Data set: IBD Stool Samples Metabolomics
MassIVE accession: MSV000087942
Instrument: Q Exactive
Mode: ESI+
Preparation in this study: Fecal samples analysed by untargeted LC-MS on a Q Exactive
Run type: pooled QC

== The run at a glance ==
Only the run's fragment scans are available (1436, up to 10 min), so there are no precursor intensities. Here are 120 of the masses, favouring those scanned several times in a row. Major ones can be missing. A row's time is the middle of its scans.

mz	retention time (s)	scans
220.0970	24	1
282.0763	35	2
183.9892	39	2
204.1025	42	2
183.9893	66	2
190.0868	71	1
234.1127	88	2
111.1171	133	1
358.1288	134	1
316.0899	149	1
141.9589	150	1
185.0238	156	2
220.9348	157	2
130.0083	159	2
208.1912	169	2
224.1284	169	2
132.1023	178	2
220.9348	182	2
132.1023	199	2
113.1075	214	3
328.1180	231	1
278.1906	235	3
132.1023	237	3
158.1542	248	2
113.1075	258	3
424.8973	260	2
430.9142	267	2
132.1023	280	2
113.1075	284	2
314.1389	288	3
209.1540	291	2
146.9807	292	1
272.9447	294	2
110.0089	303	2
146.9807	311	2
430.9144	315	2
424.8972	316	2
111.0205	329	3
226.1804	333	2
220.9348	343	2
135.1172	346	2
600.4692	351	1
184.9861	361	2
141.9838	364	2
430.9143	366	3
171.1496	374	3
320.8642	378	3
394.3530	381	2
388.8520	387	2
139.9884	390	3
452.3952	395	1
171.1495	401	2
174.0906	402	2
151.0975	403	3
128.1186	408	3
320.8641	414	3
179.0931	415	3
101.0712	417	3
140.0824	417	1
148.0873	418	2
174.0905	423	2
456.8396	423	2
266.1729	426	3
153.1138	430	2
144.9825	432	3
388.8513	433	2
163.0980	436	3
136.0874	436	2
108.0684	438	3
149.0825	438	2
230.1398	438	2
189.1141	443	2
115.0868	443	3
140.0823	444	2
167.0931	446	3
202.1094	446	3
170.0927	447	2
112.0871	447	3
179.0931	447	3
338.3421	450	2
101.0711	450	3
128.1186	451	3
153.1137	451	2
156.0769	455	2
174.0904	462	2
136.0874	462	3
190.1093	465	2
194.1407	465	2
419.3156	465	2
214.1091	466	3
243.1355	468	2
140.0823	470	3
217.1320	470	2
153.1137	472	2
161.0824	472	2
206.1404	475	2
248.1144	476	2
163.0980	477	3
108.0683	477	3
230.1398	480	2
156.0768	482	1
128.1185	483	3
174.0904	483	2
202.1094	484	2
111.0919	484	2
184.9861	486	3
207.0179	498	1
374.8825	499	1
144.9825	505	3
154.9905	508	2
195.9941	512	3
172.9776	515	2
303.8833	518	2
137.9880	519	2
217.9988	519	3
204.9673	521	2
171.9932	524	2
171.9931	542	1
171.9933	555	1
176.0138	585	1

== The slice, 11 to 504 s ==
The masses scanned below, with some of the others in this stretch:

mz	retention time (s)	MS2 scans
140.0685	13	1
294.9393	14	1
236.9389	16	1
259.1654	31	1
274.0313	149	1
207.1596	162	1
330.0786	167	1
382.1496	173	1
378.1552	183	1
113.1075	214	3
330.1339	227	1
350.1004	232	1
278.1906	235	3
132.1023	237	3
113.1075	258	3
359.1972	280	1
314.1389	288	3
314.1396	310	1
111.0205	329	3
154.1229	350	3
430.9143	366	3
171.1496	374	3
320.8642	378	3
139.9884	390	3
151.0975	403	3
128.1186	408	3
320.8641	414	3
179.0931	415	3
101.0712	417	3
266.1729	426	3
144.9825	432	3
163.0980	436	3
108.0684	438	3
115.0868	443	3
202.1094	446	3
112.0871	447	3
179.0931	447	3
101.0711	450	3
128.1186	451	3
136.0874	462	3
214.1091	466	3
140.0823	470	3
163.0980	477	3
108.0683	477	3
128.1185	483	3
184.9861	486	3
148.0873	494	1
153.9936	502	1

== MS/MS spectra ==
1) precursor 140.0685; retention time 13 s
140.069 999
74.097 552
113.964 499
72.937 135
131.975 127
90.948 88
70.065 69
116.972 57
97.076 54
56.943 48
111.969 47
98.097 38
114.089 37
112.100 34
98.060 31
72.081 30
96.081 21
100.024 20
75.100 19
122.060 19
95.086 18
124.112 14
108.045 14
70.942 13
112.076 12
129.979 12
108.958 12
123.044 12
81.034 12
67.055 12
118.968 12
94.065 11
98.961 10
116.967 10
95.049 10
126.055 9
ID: The ion is C5H11NNaO2+. This ion alone may not settle the call. Some main peaks are unassigned, so the spectrum may be mixed.

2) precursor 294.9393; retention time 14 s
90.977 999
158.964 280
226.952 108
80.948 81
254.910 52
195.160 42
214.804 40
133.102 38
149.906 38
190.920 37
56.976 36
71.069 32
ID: Reads as salt cluster ion.

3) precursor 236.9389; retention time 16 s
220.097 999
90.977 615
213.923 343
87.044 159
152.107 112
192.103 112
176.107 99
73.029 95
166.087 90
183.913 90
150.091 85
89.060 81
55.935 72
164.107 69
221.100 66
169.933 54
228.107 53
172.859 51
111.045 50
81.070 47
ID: Not annotated.

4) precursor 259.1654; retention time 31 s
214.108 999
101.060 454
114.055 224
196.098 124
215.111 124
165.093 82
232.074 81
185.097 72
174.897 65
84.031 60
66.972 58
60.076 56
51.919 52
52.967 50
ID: The ion is C12H23N2O4+. Likely class: Carboxylic acids and derivatives. A better scan would help confirm this.
Peak assignments: 101.060 C5H9O2+; 114.055 C5H8NO2+; 196.098 C10H14NO3+; 214.108 C10H16NO4+ (C2H7N lost)

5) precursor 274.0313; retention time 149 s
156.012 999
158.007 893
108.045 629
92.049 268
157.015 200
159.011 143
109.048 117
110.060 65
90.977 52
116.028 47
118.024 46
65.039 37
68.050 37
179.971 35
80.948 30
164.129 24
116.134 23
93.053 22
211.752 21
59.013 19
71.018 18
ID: Low-mass fragments fit 108.045 C6H6NO+, 92.049 C6H6N+.

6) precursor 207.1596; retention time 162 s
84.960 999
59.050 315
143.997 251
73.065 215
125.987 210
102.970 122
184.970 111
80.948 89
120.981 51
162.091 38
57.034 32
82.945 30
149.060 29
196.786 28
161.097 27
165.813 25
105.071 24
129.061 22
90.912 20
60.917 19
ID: C10H23O4+; most likely C10H22O4 as [M+H]+. No structure assigned. Some main peaks are unassigned, so the spectrum may be mixed.

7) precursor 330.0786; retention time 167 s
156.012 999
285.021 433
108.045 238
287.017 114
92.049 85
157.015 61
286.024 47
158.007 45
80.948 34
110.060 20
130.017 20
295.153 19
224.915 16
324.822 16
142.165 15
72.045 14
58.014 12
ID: Losses from the precursor: C2H7N to 285.021. Low-mass fragments fit 108.045 C6H6NO+, 92.049 C6H6N+.

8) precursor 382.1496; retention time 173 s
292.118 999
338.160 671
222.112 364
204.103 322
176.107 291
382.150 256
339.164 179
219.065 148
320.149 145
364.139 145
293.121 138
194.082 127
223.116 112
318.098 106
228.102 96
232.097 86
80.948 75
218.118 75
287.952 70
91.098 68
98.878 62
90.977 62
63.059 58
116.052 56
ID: C18H24NO8+; most likely C18H23NO8 as [M+H]+. No structure assigned.
Peak assignments: 176.107 C11H14NO+; 194.082 C10H12NO3+; 204.103 C12H14NO2+; 218.118 C13H16NO2+; 219.065 C12H11O4+; 222.112 C12H16NO3+; 228.102 C14H14NO2+; 232.097 C13H14NO3+; 292.118 C15H18NO5+ (C3H6O3 lost); 318.098 C16H16NO6+; 320.149 C17H22NO5+ (CH2O3 lost); 338.160 C17H24NO6+ (CO2 lost); 364.139 C18H22NO7+ (H2O lost); 382.150 precursor

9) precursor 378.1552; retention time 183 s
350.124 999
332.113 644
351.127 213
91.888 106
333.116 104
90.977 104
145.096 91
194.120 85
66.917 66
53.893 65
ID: The ion is C19H24NO7+. A better scan would help confirm this.
Peak assignments: 332.113 C17H18NO6+ (C2H6O lost); 350.124 C17H20NO7+ (C2H4 lost)

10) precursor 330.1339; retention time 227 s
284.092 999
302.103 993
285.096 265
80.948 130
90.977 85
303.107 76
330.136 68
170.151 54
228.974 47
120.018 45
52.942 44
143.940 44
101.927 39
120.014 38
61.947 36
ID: C18H20NO5+; most likely C18H19NO5 as [M+H]+. No structure assigned. A better scan would help confirm this.
Peak assignments: 284.092 C16H14NO4+ (C2H6O lost); 302.103 C16H16NO5+ (C2H4 lost); 330.136 precursor

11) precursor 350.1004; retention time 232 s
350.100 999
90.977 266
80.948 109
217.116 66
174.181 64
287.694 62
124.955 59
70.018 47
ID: The ion is C18H17NNaO5+. This ion alone may not settle the call.

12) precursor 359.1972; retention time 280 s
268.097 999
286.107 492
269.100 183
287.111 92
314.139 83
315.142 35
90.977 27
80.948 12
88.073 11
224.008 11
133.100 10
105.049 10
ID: Best ion formula, uncertain: C20H27N2O4+. Some main peaks are unassigned, so the spectrum may be mixed.

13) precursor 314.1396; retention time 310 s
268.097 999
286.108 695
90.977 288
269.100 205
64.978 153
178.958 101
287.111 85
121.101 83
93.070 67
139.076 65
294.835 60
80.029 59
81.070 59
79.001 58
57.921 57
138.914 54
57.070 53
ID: [M+H]+ of C18H19NO4, probably Coumarin 314, CCOC(=O)c1cc2cc3c4c(c2oc1=O)CCCN4CCC3. Likely class: Coumarins and derivatives.
Ranked candidates for C18H19NO4 [M+H]+: Coumarin 314, CCOC(=O)c1cc2cc3c4c(c2oc1=O)CCCN4CCC3: 0.85; other: 0.15
Peak assignments: 57.070 C4H9+; 81.070 C6H9+; 93.070 C7H9+; 121.101 C9H13+; 139.076 C8H11O2+; 268.097 C16H14NO3+ (C2H6O lost); 286.108 C16H16NO4+ (C2H4 lost)

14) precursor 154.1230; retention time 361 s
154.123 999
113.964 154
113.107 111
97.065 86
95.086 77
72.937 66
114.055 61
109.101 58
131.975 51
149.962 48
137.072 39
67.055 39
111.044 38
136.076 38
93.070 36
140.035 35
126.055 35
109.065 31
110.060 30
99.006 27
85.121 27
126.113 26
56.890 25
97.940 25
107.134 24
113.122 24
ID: Best ion formula, uncertain: C9H16NO+.

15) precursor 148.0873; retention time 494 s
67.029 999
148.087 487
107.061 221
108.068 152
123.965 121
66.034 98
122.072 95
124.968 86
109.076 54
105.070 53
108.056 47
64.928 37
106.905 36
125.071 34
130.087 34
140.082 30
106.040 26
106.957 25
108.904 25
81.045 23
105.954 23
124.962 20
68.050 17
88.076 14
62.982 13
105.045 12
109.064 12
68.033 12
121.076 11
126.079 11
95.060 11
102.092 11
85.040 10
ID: Best ion formula, uncertain: C8H10N3+.
Peak assignments: 66.034 C4H4N+ (C4H6N2 lost); 67.029 C3H3N2+ (C5H7N lost); 107.061 C6H7N2+ (C2H3N lost); 108.056 C5H6N3+ (C3H4 lost); 108.068 C6H8N2+•; 109.076 C6H9N2+ (C2HN lost); 122.072 C6H8N3+ (C2H2 lost); 148.087 precursor

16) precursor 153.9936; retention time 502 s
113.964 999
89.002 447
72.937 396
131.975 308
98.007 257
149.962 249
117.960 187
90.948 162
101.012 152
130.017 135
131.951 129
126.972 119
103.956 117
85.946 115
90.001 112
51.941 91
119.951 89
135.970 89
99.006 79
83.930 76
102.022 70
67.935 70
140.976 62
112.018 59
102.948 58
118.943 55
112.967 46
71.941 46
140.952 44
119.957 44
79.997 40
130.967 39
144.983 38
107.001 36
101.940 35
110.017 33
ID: Reads as inorganic or metal-containing ion.

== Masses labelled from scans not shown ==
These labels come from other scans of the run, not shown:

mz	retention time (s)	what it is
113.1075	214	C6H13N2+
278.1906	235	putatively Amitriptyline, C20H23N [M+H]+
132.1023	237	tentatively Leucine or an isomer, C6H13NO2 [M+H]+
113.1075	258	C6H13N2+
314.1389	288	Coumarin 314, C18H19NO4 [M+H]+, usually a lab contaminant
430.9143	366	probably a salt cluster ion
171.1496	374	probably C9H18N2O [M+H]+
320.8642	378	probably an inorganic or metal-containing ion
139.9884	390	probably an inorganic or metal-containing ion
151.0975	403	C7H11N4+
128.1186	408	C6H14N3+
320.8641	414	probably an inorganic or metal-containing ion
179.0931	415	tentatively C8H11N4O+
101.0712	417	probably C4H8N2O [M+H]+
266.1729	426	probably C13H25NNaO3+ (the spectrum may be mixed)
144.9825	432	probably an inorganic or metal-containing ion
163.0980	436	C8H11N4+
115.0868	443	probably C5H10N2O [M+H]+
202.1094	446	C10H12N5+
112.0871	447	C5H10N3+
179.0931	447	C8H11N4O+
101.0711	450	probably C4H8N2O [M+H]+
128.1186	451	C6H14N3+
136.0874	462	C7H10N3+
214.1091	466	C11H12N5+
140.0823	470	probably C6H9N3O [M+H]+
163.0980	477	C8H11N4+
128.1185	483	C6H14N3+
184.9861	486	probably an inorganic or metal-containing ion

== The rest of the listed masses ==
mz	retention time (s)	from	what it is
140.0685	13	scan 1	probably C5H11NNaO2+ (the spectrum may be mixed)
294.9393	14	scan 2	probably a salt cluster ion
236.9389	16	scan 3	unassigned
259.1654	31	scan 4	probably C12H23N2O4+
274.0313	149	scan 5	unassigned
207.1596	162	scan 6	probably C10H22O4 [M+H]+ (the spectrum may be mixed)
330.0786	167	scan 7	unassigned
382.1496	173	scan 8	probably C18H23NO8 [M+H]+
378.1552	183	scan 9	probably C19H24NO7+
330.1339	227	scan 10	probably C18H19NO5 [M+H]+
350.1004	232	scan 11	probably C18H17NNaO5+
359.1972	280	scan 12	tentatively C20H27N2O4+ (the spectrum may be mixed)
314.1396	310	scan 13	likely Coumarin 314, C18H19NO4 [M+H]+, usually a lab contaminant
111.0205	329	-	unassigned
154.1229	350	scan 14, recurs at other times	tentatively C9H16NO+ (perhaps background, or a peak's tail)
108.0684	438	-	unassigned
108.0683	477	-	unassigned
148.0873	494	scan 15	tentatively C8H10N3+
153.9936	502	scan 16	probably an inorganic or metal-containing ion